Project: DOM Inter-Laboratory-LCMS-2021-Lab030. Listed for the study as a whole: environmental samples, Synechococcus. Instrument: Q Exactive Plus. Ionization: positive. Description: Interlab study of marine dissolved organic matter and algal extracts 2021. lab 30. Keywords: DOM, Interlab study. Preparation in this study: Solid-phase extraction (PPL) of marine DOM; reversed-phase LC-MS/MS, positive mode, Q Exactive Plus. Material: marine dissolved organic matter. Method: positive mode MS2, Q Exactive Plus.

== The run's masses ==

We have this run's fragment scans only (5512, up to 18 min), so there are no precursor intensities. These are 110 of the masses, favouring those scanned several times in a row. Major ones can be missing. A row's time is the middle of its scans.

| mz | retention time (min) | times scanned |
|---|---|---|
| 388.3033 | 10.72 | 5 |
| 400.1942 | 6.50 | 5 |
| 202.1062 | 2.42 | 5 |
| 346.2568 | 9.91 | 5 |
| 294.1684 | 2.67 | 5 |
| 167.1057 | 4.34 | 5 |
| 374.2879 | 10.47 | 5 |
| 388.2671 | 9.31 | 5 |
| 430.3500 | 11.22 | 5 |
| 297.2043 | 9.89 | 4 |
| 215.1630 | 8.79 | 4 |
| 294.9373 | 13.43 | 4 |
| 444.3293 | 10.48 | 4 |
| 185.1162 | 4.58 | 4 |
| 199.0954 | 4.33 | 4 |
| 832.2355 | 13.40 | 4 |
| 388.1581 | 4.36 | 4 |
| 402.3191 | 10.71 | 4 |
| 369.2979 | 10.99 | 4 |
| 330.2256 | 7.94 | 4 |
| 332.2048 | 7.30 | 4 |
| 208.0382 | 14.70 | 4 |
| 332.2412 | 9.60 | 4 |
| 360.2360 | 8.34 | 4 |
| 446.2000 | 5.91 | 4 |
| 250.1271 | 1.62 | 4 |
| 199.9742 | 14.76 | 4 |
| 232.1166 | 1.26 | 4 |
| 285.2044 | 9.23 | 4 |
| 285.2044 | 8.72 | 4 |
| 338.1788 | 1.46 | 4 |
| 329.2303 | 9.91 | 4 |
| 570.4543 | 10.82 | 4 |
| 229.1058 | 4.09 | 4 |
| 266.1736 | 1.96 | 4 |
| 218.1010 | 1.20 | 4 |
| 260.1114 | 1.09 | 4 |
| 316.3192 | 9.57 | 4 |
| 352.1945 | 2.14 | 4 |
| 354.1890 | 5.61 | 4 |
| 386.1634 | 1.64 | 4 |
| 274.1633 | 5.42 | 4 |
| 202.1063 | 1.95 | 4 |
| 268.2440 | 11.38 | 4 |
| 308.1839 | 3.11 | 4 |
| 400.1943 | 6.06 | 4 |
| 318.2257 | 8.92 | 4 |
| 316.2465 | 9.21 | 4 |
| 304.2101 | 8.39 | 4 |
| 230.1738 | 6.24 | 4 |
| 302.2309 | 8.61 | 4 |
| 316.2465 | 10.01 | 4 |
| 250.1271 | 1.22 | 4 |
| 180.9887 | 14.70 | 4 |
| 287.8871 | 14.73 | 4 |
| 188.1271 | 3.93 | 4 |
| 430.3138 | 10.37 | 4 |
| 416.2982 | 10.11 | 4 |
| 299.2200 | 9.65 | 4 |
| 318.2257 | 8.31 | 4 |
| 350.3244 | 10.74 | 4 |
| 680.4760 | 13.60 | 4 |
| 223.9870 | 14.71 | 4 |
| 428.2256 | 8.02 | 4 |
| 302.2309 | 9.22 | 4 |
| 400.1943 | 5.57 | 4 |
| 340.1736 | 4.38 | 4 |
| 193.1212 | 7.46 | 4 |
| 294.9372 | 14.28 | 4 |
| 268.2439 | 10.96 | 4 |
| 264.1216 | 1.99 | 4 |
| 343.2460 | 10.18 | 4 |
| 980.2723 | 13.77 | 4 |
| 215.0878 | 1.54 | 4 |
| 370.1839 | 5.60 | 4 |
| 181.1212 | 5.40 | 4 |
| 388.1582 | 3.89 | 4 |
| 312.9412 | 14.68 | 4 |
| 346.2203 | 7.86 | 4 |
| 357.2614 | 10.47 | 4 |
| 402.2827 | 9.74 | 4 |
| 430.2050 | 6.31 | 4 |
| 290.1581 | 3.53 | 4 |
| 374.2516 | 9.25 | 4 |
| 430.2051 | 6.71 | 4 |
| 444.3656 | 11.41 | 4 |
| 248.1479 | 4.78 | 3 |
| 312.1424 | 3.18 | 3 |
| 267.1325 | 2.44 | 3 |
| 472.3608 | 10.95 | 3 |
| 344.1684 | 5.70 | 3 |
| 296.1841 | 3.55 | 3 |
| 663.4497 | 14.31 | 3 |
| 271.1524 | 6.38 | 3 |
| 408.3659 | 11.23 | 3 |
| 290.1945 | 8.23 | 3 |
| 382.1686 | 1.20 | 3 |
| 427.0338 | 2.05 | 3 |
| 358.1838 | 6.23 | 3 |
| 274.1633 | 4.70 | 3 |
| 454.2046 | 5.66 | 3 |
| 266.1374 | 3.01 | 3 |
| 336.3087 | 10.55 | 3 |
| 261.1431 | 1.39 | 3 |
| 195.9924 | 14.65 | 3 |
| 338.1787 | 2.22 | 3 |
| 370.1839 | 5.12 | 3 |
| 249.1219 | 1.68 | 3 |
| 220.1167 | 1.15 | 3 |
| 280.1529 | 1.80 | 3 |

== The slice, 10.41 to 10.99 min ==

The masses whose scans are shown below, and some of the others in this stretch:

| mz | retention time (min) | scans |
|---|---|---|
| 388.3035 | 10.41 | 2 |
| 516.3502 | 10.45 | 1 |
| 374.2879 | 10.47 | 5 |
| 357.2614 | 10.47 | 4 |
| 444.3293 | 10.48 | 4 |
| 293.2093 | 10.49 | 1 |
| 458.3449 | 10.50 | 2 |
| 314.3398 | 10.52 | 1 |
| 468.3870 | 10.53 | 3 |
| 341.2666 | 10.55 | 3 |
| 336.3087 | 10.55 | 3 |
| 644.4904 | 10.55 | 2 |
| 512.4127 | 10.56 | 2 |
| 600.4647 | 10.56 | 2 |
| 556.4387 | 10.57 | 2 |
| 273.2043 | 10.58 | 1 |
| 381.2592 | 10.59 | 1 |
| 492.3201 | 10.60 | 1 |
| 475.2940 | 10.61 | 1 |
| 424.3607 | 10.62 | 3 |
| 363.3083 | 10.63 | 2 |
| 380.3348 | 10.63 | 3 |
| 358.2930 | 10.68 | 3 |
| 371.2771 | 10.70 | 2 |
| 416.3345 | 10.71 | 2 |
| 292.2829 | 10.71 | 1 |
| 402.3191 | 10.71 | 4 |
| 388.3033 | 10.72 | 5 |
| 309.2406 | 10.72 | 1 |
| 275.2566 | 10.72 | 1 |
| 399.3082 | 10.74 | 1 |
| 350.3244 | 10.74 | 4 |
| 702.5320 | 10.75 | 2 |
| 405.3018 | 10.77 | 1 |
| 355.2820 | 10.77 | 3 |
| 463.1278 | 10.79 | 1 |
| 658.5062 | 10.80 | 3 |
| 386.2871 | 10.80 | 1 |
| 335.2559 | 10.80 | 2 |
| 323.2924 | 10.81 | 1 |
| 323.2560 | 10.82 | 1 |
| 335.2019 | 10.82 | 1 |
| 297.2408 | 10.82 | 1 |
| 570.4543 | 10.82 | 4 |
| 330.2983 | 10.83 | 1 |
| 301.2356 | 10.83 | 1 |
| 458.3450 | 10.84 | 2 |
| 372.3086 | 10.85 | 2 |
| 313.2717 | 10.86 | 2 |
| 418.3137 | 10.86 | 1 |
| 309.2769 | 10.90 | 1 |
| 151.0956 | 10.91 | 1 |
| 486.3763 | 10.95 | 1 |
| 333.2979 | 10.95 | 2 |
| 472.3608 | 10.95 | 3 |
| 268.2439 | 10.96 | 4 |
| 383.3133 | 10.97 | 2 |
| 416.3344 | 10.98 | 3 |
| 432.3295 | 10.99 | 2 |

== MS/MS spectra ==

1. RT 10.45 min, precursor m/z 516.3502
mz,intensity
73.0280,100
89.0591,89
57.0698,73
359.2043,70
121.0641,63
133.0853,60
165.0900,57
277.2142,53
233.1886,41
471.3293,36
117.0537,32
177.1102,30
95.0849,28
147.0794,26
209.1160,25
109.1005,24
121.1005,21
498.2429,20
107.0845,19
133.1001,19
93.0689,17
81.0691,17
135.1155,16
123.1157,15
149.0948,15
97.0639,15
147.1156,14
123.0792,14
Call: Ion C27H50NO8+, likely [M+NH4]+ of C27H46O8; structure open. (p = 0.80).
Structure candidates for C27H46O8 [M+NH4]+, most likely first: 0.16 CC(C)(C)CC(C)(C)c1ccc(OCCOCCOCCOCCOCCOCCOC=O)cc1 (in silico) | 0.84 something else
Peaks: 57.0698: C4H9+ | 73.0280: C3H5O2+ | 81.0691: C6H9+ | 93.0689: C7H9+ | 95.0849: C7H11+ | 97.0639: C6H9O+ | 107.0845: C8H11+ | 109.1005: C8H13+ | 117.0537: C5H9O3+ | 121.0641: C8H9O+ | 121.1005: C9H13+ | 123.0792: C8H11O+ | 123.1157: C9H15+ | 133.1001: C10H13+ | 135.1155: C10H15+ | 147.0794: C10H11O+ | 147.1156: C11H15+ | 149.0948: C10H13O+ | 165.0900: C10H13O2+ | 209.1160: C12H17O3+ | 233.1886: C16H25O+ | 277.2142: C18H29O2+ | 359.2043: C18H31O7+ | 471.3293: C26H47O7+

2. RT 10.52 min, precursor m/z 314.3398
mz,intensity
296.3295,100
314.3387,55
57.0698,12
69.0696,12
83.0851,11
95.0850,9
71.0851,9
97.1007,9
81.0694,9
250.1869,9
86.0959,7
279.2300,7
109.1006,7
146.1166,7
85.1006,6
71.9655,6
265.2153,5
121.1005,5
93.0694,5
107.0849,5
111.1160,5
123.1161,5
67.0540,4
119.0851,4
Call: Tentatively the lipid SPB 20:0;O (C20H43NO, [M+H]+). (p = 0.54).
Peaks: 57.0698: C4H9+ | 67.0540: C5H7+ | 69.0696: C5H9+ | 71.0851: C5H11+ | 81.0694: C6H9+ | 83.0851: C6H11+ | 85.1006: C6H13+ | 86.0959: C5H12N+ | 95.0850: C7H11+ | 97.1007: C7H13+ | 109.1006: C8H13+ | 111.1160: C8H15+ | 123.1161: C9H15+ | 296.3295: C20H42N+ | 314.3387: C20H44NO+ (precursor)

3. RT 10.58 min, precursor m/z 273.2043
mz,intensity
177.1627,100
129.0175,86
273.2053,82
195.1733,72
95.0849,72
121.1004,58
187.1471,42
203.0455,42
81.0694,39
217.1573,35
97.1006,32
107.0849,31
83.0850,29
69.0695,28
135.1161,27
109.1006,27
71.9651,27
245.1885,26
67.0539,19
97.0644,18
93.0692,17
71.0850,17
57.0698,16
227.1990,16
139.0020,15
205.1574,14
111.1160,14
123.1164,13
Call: [M+H]+ of C15H28O4; a weak lead is 14-methoxy-14-oxotetradecanoic acid, COC(=O)CCCCCCCCCCCCC(=O)O or something close to it. (p = 0.51). Likely class: Fatty Acyls.
Structure candidates for C15H28O4 [M+H]+, most likely first: 0.43 14-methoxy-14-oxotetradecanoic acid, COC(=O)CCCCCCCCCCCCC(=O)O | 0.06 Pentadecanedioic acid, O=C(O)CCCCCCCCCCCCCC(=O)O | 0.51 something else
Peaks: 57.0698: C4H9+ | 67.0539: C5H7+ | 69.0695: C5H9+ | 71.0850: C5H11+ | 81.0694: C6H9+ | 83.0850: C6H11+ | 93.0692: C7H9+ | 95.0849: C7H11+ | 97.0644: C6H9O+ | 97.1006: C7H13+ | 107.0849: C8H11+ | 109.1006: C8H13+ | 111.1160: C8H15+ | 121.1004: C9H13+ | 123.1164: C9H15+ | 135.1161: C10H15+ | 177.1627: C13H21+ | 187.1471: C14H19+ | 195.1733: C13H23O+ | 205.1574: C14H21O+ | 227.1990: C14H27O2+ | 273.2053: C15H29O4+ (precursor)

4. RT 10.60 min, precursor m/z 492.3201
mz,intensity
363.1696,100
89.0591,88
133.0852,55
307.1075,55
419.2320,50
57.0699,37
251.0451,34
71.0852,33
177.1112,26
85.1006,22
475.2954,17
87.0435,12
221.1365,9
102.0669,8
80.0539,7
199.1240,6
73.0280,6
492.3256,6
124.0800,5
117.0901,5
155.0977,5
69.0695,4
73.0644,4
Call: Best ion formula, uncertain: C28H47NO4P+. The call may need more than this one scan. (p = 0.53).
Structure candidates for C28H43O4P [M+NH4]+, most likely first: 0.15 bis(2,4-ditert-butylphenyl) hydrogen phosphate, CC(C)(C)c1ccc(OP(=O)(O)Oc2ccc(C(C)(C)C)cc2C(C)(C)C)c(C(C)(C)C)c1 | 0.04 bis(2,6-ditert-butylphenyl) hydrogen phosphate, CC(C)(C)c1cccc(C(C)(C)C)c1OP(=O)(O)Oc1c(C(C)(C)C)cccc1C(C)(C)C | 0.81 something else
Peaks: 57.0699: C4H9+ | 69.0695: C5H9+ | 71.0852: C5H11+ | 73.0644: C4H9O+ | 85.1006: C6H13+ | 251.0451: C12H12O4P+ | 307.1075: C16H20O4P+ | 363.1696: C20H28O4P+ | 419.2320: C24H36O4P+ | 475.2954: C28H44O4P+ | 492.3256: C28H47NO4P+ (precursor)

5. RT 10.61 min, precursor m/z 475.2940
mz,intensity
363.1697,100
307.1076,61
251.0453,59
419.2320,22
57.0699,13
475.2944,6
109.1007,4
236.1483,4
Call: Tentatively bis(2,4-ditert-butylphenyl) hydrogen phosphate, CC(C)(C)c1ccc(OP(=O)(O)Oc2ccc(C(C)(C)C)cc2C(C)(C)C)c(C(C)(C)C)c1 (C28H43O4P, [M+H]+). (p = 0.57). Likely class: Organic phosphoric acids and derivatives.
Structure candidates for C28H43O4P [M+H]+, most likely first: 0.57 bis(2,4-ditert-butylphenyl) hydrogen phosphate, CC(C)(C)c1ccc(OP(=O)(O)Oc2ccc(C(C)(C)C)cc2C(C)(C)C)c(C(C)(C)C)c1 | 0.43 something else
Peaks: 57.0699: C4H9+ | 109.1007: C8H13+ | 251.0453: C12H12O4P+ | 307.1076: C16H20O4P+ | 363.1697: C20H28O4P+ | 419.2320: C24H36O4P+ | 475.2944: C28H44O4P+ (precursor)

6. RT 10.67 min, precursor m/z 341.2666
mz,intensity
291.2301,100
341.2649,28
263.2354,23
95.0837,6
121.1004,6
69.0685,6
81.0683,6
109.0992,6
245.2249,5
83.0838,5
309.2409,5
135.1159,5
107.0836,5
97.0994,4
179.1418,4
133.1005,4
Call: Ion C20H37O4+, likely [M+H]+ of C20H36O4; structure open. (p = 0.85).
Peaks: 69.0685: C5H9+ | 121.1004: C9H13+ | 133.1005: C10H13+ | 135.1159: C10H15+ | 179.1418: C12H19O+ | 245.2249: C18H29+ | 263.2354: C18H31O+ | 291.2301: C19H31O2+ | 309.2409: C19H33O3+ | 341.2649: C20H37O4+ (precursor)

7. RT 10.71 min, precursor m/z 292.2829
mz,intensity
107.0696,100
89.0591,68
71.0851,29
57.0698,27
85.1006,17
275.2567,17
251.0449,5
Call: [M+NH4]+ of C16H34O3; a weak lead is 2-(2-dodecoxyethoxy)ethanol, CCCCCCCCCCCCOCCOCCO or something close to it. (p = 0.57). Likely class: Organooxygen compounds.
Peaks: 57.0698: C4H9+ | 71.0851: C5H11+ | 85.1006: C6H13+ | 107.0696: C4H11O3+ | 275.2567: C16H35O3+

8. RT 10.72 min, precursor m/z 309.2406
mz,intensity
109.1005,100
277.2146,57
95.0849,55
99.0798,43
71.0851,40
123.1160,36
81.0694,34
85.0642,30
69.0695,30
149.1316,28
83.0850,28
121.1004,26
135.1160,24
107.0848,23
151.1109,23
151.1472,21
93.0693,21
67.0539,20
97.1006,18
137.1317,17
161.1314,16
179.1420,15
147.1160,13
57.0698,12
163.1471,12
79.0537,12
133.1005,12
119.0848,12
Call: Tentatively the lipid FA 18:3;O methyl ester (C19H32O3, [M+H]+). (p = 0.61).
Peaks: 57.0698: C4H9+ | 67.0539: C5H7+ | 69.0695: C5H9+ | 71.0851: C5H11+ | 79.0537: C6H7+ | 81.0694: C6H9+ | 83.0850: C6H11+ | 85.0642: C5H9O+ | 93.0693: C7H9+ | 95.0849: C7H11+ | 97.1006: C7H13+ | 99.0798: C6H11O+ | 107.0848: C8H11+ | 109.1005: C8H13+ | 119.0848: C9H11+ | 121.1004: C9H13+ | 123.1160: C9H15+ | 133.1005: C10H13+ | 135.1160: C10H15+ | 137.1317: C10H17+ | 147.1160: C11H15+ | 149.1316: C11H17+ | 151.1109: C10H15O+ | 151.1472: C11H19+ | 161.1314: C12H17+ | 163.1471: C12H19+ | 179.1420: C12H19O+ | 277.2146: C18H29O2+

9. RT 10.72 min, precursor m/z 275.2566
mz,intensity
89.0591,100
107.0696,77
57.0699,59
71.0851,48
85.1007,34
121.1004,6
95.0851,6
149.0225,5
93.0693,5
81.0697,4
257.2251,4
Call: Elutes with scan 7, and together they fit one molecule, C16H34O3, as [M+NH4]+ there and [M+H]+ here. [M+H]+ of C16H34O3; probably 2-(2-dodecoxyethoxy)ethanol, CCCCCCCCCCCCOCCOCCO or a near isomer. (p = 0.76). Likely class: Organooxygen compounds.
Peaks: 57.0699: C4H9+ | 71.0851: C5H11+ | 81.0697: C6H9+ | 85.1007: C6H13+ | 93.0693: C7H9+ | 95.0851: C7H11+ | 107.0696: C4H11O3+ | 121.1004: C9H13+

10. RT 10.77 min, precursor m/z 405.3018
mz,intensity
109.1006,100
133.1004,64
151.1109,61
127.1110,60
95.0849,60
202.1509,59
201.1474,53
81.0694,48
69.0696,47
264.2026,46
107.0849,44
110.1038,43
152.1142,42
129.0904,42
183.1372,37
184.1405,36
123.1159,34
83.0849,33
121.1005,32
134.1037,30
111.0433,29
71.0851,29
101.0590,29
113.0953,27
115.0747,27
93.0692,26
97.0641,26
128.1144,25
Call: Low-mass fragments fit 151.1109 C10H15O+, 133.1004 C10H13+, 129.0904 C7H13O2+, 127.1110 C8H15O+, 123.1159 C9H15+, 121.1005 C9H13+, 115.0747 C6H11O2+, 113.0953 C7H13O+, 111.0433 C6H7O2+, 109.1006 C8H13+, 107.0849 C8H11+, 101.0590 C5H9O2+, 97.0641 C6H9O+, 95.0849 C7H11+, 93.0692 C7H9+, 83.0849 C6H11+, 81.0694 C6H9+, 71.0851 C5H11+, 69.0696 C5H9+.

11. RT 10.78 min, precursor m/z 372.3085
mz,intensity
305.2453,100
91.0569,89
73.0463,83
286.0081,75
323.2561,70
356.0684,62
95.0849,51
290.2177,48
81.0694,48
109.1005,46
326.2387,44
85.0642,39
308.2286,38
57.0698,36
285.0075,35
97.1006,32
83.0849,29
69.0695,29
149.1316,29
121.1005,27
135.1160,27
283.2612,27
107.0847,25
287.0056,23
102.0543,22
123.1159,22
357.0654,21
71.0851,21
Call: Best ion formula, uncertain: C21H42NO4+. (p = 0.54).
Peaks: 57.0698: C4H9+ | 69.0695: C5H9+ | 71.0851: C5H11+ | 81.0694: C6H9+ | 83.0849: C6H11+ | 85.0642: C5H9O+ | 95.0849: C7H11+ | 97.1006: C7H13+ | 102.0543: C4H8NO2+ | 107.0847: C8H11+ | 109.1005: C8H13+ | 121.1005: C9H13+ | 123.1159: C9H15+ | 135.1160: C10H15+ | 149.1316: C11H17+ | 283.2612: C18H35O2+ | 305.2453: C20H33O2+ | 323.2561: C20H35O3+

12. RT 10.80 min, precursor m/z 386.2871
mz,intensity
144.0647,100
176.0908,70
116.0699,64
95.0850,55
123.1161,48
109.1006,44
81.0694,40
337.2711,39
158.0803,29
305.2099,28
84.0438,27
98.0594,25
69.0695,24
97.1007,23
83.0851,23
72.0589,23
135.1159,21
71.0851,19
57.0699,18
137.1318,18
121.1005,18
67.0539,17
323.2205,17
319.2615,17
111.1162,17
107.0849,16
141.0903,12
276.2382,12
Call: Ion C21H40NO5+, likely [M+H]+ of C21H39NO5; structure open. (p = 0.91).
Structure candidates for C21H39NO5 [M+H]+, most likely first: 0.10 dimethyl 2-(tetradecanoylamino)pentanedioate, CCCCCCCCCCCCCC(=O)NC(CCC(=O)OC)C(=O)OC | 0.90 something else
Peaks: 57.0699: C4H9+ | 67.0539: C5H7+ | 69.0695: C5H9+ | 71.0851: C5H11+ | 81.0694: C6H9+ | 83.0851: C6H11+ | 84.0438: C4H6NO+ | 95.0850: C7H11+ | 97.1007: C7H13+ | 98.0594: C5H8NO+ | 107.0849: C8H11+ | 109.1006: C8H13+ | 111.1162: C8H15+ | 116.0699: C5H10NO2+ | 121.1005: C9H13+ | 123.1161: C9H15+ | 135.1159: C10H15+ | 137.1318: C10H17+ | 141.0903: C8H13O2+ | 144.0647: C6H10NO3+ | 158.0803: C7H12NO3+ | 176.0908: C7H14NO4+ | 305.2099: C19H29O3+ | 323.2205: C19H31O4+

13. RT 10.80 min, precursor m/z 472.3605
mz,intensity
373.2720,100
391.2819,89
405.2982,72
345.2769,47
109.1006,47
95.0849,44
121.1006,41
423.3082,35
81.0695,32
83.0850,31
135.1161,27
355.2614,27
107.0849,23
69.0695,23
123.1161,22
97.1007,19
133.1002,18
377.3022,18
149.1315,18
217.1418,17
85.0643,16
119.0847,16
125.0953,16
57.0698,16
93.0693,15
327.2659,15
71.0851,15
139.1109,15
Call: Composition C26H50NO6+; not identified further. (p = 1.00).
Peaks: 57.0698: C4H9+ | 69.0695: C5H9+ | 71.0851: C5H11+ | 81.0695: C6H9+ | 83.0850: C6H11+ | 85.0643: C5H9O+ | 93.0693: C7H9+ | 95.0849: C7H11+ | 97.1007: C7H13+ | 107.0849: C8H11+ | 109.1006: C8H13+ | 119.0847: C9H11+ | 121.1006: C9H13+ | 123.1161: C9H15+ | 125.0953: C8H13O+ | 133.1002: C10H13+ | 135.1161: C10H15+ | 139.1109: C9H15O+ | 149.1315: C11H17+ | 217.1418: C11H21O4+ | 327.2659: C23H35O+ | 345.2769: C23H37O2+ | 355.2614: C24H35O2+ | 373.2720: C24H37O3+ | 377.3022: C24H41O3+ | 391.2819: C24H39O4+ | 405.2982: C25H41O4+ | 423.3082: C25H43O5+

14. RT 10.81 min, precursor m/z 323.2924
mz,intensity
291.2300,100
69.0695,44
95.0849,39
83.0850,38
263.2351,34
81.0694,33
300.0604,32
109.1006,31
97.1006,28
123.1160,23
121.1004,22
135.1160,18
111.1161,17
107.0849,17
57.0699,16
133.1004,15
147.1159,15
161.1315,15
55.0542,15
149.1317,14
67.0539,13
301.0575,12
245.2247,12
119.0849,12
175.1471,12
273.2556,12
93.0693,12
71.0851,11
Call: Composition C21H39O2+; not identified further. (p = 1.00). Likely class: Fatty Acyls.
Peaks: 55.0542: C4H7+ | 57.0699: C4H9+ | 67.0539: C5H7+ | 69.0695: C5H9+ | 71.0851: C5H11+ | 81.0694: C6H9+ | 83.0850: C6H11+ | 93.0693: C7H9+ | 95.0849: C7H11+ | 97.1006: C7H13+ | 107.0849: C8H11+ | 109.1006: C8H13+ | 111.1161: C8H15+ | 119.0849: C9H11+ | 121.1004: C9H13+ | 123.1160: C9H15+ | 133.1004: C10H13+ | 135.1160: C10H15+ | 147.1159: C11H15+ | 149.1317: C11H17+ | 161.1315: C12H17+ | 175.1471: C13H19+ | 245.2247: C18H29+ | 263.2351: C18H31O+ | 273.2556: C20H33+

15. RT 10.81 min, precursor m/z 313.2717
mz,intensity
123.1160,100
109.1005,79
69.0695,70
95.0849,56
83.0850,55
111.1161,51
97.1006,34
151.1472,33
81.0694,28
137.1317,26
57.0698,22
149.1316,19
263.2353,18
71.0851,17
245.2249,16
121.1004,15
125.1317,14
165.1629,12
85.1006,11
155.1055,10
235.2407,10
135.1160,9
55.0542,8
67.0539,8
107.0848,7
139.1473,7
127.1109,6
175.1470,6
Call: Composition C19H37O3+; not identified further. (p = 1.00).
Peaks: 55.0542: C4H7+ | 57.0698: C4H9+ | 67.0539: C5H7+ | 69.0695: C5H9+ | 71.0851: C5H11+ | 81.0694: C6H9+ | 83.0850: C6H11+ | 85.1006: C6H13+ | 95.0849: C7H11+ | 97.1006: C7H13+ | 107.0848: C8H11+ | 109.1005: C8H13+ | 111.1161: C8H15+ | 121.1004: C9H13+ | 123.1160: C9H15+ | 125.1317: C9H17+ | 127.1109: C8H15O+ | 135.1160: C10H15+ | 137.1317: C10H17+ | 139.1473: C10H19+ | 149.1316: C11H17+ | 151.1472: C11H19+ | 155.1055: C9H15O2+ | 165.1629: C12H21+ | 235.2407: C17H31+ | 245.2249: C18H29+ | 263.2353: C18H31O+

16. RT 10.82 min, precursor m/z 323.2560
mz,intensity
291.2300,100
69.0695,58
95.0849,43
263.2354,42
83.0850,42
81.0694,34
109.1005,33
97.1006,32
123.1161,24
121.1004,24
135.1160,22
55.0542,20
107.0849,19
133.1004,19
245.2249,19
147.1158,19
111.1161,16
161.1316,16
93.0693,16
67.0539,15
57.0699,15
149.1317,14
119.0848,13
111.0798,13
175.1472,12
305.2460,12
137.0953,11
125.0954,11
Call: Composition C20H35O3+; not identified further. (p = 1.00).
Peaks: 55.0542: C4H7+ | 57.0699: C4H9+ | 67.0539: C5H7+ | 69.0695: C5H9+ | 81.0694: C6H9+ | 83.0850: C6H11+ | 93.0693: C7H9+ | 95.0849: C7H11+ | 97.1006: C7H13+ | 107.0849: C8H11+ | 109.1005: C8H13+ | 111.0798: C7H11O+ | 111.1161: C8H15+ | 119.0848: C9H11+ | 121.1004: C9H13+ | 123.1161: C9H15+ | 125.0954: C8H13O+ | 133.1004: C10H13+ | 135.1160: C10H15+ | 137.0953: C9H13O+ | 147.1158: C11H15+ | 149.1317: C11H17+ | 161.1316: C12H17+ | 175.1472: C13H19+ | 245.2249: C18H29+ | 263.2354: C18H31O+ | 291.2300: C19H31O2+ | 305.2460: C20H33O2+

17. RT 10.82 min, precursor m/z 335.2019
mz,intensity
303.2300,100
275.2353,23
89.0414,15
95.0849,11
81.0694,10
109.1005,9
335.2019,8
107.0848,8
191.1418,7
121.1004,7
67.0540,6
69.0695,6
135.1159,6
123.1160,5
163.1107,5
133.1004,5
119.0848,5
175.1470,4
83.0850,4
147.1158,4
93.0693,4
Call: Ranked ion formulas (unconfirmed): C20H31O2S+, score 0.46. Low-mass fragments fit 163.1107 C11H15O+, 135.1159 C10H15+, 123.1160 C9H15+, 121.1004 C9H13+, 109.1005 C8H13+, 107.0848 C8H11+, 95.0849 C7H11+, 81.0694 C6H9+, 69.0695 C5H9+, 67.0540 C5H7+.

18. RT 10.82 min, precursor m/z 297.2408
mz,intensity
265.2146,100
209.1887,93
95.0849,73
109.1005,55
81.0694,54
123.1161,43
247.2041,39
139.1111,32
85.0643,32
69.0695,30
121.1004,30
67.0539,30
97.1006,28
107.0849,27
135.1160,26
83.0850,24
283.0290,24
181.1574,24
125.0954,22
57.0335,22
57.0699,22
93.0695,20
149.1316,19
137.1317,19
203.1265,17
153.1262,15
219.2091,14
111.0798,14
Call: Composition C18H33O3+; not identified further. (p = 1.00).
Peaks: 57.0335: C3H5O+ | 57.0699: C4H9+ | 67.0539: C5H7+ | 69.0695: C5H9+ | 81.0694: C6H9+ | 83.0850: C6H11+ | 85.0643: C5H9O+ | 93.0695: C7H9+ | 95.0849: C7H11+ | 97.1006: C7H13+ | 107.0849: C8H11+ | 109.1005: C8H13+ | 111.0798: C7H11O+ | 121.1004: C9H13+ | 123.1161: C9H15+ | 125.0954: C8H13O+ | 135.1160: C10H15+ | 137.1317: C10H17+ | 139.1111: C9H15O+ | 149.1316: C11H17+ | 153.1262: C10H17O+ | 181.1574: C12H21O+ | 209.1887: C14H25O+ | 219.2091: C16H27+ | 247.2041: C17H27O+ | 265.2146: C17H29O2+

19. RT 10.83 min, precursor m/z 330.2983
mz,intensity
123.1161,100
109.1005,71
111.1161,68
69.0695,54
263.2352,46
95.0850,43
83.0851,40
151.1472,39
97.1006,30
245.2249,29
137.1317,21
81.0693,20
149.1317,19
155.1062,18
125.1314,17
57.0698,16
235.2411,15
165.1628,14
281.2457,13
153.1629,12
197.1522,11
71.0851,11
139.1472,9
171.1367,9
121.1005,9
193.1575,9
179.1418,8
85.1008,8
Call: Composition C19H40NO3+; not identified further. (p = 1.00).
Peaks: 57.0698: C4H9+ | 69.0695: C5H9+ | 71.0851: C5H11+ | 81.0693: C6H9+ | 83.0851: C6H11+ | 85.1008: C6H13+ | 95.0850: C7H11+ | 97.1006: C7H13+ | 109.1005: C8H13+ | 111.1161: C8H15+ | 121.1005: C9H13+ | 123.1161: C9H15+ | 125.1314: C9H17+ | 137.1317: C10H17+ | 139.1472: C10H19+ | 149.1317: C11H17+ | 151.1472: C11H19+ | 153.1629: C11H21+ | 155.1062: C9H15O2+ | 165.1628: C12H21+ | 171.1367: C10H19O2+ | 179.1418: C12H19O+ | 235.2411: C17H31+ | 245.2249: C18H29+ | 263.2352: C18H31O+ | 281.2457: C18H33O2+

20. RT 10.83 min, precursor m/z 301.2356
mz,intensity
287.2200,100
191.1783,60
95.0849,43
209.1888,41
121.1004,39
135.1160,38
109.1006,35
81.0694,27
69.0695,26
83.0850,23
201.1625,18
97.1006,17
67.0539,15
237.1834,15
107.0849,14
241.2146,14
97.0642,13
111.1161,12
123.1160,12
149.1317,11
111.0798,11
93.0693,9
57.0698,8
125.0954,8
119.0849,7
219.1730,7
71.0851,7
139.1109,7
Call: Level 3: related to MG 18:1, with -C4H8 (-56.0626 Da). Likely C17H32O4, observed as [M+H]+. The scaffold is a hypothesis.
Peaks: 57.0698: C4H9+ | 67.0539: C5H7+ | 69.0695: C5H9+ | 71.0851: C5H11+ | 81.0694: C6H9+ | 83.0850: C6H11+ | 93.0693: C7H9+ | 95.0849: C7H11+ | 97.0642: C6H9O+ | 97.1006: C7H13+ | 107.0849: C8H11+ | 109.1006: C8H13+ | 111.0798: C7H11O+ | 111.1161: C8H15+ | 121.1004: C9H13+ | 123.1160: C9H15+ | 125.0954: C8H13O+ | 135.1160: C10H15+ | 139.1109: C9H15O+ | 149.1317: C11H17+ | 191.1783: C14H23+ | 209.1888: C14H25O+

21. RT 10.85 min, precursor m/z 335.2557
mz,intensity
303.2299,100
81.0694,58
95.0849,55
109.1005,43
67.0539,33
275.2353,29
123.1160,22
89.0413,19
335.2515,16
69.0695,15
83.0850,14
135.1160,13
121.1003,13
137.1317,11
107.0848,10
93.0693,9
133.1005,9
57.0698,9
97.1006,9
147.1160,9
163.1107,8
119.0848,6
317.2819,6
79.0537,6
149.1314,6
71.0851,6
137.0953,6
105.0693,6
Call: Composition C21H35O3+; not identified further. (p = 1.00).
Peaks: 57.0698: C4H9+ | 67.0539: C5H7+ | 69.0695: C5H9+ | 71.0851: C5H11+ | 79.0537: C6H7+ | 81.0694: C6H9+ | 83.0850: C6H11+ | 93.0693: C7H9+ | 95.0849: C7H11+ | 97.1006: C7H13+ | 105.0693: C8H9+ | 107.0848: C8H11+ | 109.1005: C8H13+ | 119.0848: C9H11+ | 121.1003: C9H13+ | 123.1160: C9H15+ | 133.1005: C10H13+ | 135.1160: C10H15+ | 137.0953: C9H13O+ | 137.1317: C10H17+ | 147.1160: C11H15+ | 149.1314: C11H17+ | 163.1107: C11H15O+ | 275.2353: C19H31O+ | 303.2299: C20H31O2+

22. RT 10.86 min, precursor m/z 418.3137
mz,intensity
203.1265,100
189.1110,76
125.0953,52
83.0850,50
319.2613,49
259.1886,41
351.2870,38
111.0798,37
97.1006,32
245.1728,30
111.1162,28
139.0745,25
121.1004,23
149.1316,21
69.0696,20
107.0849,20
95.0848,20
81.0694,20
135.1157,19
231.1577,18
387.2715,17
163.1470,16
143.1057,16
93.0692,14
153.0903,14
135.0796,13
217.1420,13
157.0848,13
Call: Ion C22H44NO6+, likely [M+NH4]+ of C22H40O6; structure open. (p = 0.87). Likely class: Fatty Acyls.
Peaks: 69.0696: C5H9+ | 81.0694: C6H9+ | 83.0850: C6H11+ | 93.0692: C7H9+ | 95.0848: C7H11+ | 97.1006: C7H13+ | 107.0849: C8H11+ | 111.0798: C7H11O+ | 111.1162: C8H15+ | 121.1004: C9H13+ | 125.0953: C8H13O+ | 135.0796: C9H11O+ | 135.1157: C10H15+ | 139.0745: C8H11O2+ | 143.1057: C8H15O2+ | 149.1316: C11H17+ | 153.0903: C9H13O2+ | 157.0848: C8H13O3+ | 163.1470: C12H19+ | 189.1110: C9H17O4+ | 203.1265: C10H19O4+ | 217.1420: C11H21O4+ | 231.1577: C12H23O4+ | 245.1728: C13H25O4+ | 259.1886: C14H27O4+ | 319.2613: C21H35O2+ | 387.2715: C21H39O6+

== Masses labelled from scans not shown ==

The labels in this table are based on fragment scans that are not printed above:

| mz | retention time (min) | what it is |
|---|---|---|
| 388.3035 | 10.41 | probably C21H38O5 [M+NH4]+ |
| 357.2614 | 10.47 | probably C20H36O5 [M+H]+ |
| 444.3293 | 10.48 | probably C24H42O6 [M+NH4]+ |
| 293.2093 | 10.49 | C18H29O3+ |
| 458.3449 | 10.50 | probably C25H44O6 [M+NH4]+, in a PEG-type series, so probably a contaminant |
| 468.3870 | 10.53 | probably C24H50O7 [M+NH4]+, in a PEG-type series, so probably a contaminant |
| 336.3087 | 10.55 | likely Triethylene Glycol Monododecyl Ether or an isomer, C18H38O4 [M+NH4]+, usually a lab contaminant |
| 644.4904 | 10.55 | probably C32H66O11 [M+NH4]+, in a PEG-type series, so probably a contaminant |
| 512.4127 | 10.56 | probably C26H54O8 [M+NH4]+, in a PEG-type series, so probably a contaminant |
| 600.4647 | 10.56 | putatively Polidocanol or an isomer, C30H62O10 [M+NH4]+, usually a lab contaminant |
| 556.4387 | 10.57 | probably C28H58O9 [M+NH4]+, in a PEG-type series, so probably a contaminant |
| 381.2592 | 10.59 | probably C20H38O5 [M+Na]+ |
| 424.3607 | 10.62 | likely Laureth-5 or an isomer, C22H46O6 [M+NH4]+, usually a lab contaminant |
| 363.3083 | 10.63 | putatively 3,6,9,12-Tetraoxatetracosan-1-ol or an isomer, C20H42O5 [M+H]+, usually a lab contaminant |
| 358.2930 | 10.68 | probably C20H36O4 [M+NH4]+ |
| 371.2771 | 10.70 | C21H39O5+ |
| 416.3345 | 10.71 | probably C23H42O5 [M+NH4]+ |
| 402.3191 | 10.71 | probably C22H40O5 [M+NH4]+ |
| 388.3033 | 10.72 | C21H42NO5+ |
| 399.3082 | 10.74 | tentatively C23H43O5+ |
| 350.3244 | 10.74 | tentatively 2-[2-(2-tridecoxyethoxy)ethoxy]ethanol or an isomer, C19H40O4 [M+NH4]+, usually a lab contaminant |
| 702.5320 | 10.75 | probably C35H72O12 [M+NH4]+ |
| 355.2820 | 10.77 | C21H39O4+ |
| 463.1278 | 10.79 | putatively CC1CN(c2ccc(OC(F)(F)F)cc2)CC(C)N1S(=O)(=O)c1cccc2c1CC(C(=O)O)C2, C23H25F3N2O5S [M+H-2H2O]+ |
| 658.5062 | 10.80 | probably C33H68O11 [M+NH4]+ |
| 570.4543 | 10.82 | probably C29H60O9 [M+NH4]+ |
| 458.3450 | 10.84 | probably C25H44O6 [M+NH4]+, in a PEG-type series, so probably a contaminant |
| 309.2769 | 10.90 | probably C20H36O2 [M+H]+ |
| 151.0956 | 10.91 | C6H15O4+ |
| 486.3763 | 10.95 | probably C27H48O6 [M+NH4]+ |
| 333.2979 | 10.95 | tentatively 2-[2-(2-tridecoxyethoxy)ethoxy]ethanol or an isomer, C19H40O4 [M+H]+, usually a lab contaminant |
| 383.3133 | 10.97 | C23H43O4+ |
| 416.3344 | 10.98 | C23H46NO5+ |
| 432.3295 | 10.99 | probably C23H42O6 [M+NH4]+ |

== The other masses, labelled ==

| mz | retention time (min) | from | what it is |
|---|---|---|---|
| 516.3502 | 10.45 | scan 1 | probably C27H46O8 [M+NH4]+ |
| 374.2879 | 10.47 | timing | probably [M+NH4]+ of the molecule that gives 357.2614 (C20H36O5) |
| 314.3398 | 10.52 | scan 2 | tentatively SPB 20:0;O, C20H43NO [M+H]+ |
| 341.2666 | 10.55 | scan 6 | probably C20H36O4 [M+H]+ |
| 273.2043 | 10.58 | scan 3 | tentatively 14-methoxy-14-oxotetradecanoic acid or an isomer, C15H28O4 [M+H]+ |
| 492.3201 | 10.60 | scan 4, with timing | probably [M+NH4]+ of the molecule that gives 475.2940 (C28H43O4P), usually a lab contaminant |
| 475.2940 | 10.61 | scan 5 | tentatively bis(2,4-ditert-butylphenyl) hydrogen phosphate, C28H43O4P [M+H]+, usually a lab contaminant |
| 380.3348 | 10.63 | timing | probably [M+NH4]+ of the molecule that gives 363.3083 (putatively 3,6,9,12-Tetraoxatetracosan-1-ol or an isomer), usually a lab contaminant |
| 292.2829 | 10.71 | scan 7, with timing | probably [M+NH4]+ of the molecule that gives 275.2566 (likely 2-(2-dodecoxyethoxy)ethanol or an isomer), usually a lab contaminant |
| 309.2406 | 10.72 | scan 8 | tentatively FA 18:3;O methyl ester, C19H32O3 [M+H]+ |
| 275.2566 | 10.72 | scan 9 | likely 2-(2-dodecoxyethoxy)ethanol or an isomer, C16H34O3 [M+H]+, usually a lab contaminant |
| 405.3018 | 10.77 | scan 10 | unknown |
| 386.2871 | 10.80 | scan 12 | probably C21H39NO5 [M+H]+ |
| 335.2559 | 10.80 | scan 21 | C21H35O3+ |
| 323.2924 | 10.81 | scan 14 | C21H39O2+ |
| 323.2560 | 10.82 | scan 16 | C20H35O3+ |
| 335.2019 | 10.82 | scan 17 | unknown |
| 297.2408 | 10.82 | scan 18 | C18H33O3+ |
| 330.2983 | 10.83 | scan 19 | C19H40NO3+ |
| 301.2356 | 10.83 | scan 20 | probably C17H32O4 [M+H]+ |
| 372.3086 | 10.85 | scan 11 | tentatively C21H42NO4+ |
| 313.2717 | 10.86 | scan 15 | C19H37O3+ |
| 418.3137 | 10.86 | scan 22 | probably C22H40O6 [M+NH4]+ |
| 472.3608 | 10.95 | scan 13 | C26H50NO6+ |
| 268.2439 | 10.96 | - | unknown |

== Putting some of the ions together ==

- At 10.47 min, 2 masses probably come from one molecule, C20H36O5: 357.2614 [M+H]+ and 374.2879 [M+NH4]+.
- At 10.61 min, 2 masses probably come from one molecule, tentatively bis(2,4-ditert-butylphenyl) hydrogen phosphate (C28H43O4P), usually a lab contaminant: 475.2940 [M+H]+ and 492.3201 [M+NH4]+.
- At 10.63 min, 2 masses probably come from one molecule, putatively 3,6,9,12-Tetraoxatetracosan-1-ol or an isomer (C20H42O5), usually a lab contaminant: 363.3083 [M+H]+ and 380.3348 [M+NH4]+.
- At 10.72 min, 2 masses probably come from one molecule, likely 2-(2-dodecoxyethoxy)ethanol or an isomer (C16H34O3), usually a lab contaminant: 275.2566 [M+H]+ and 292.2829 [M+NH4]+.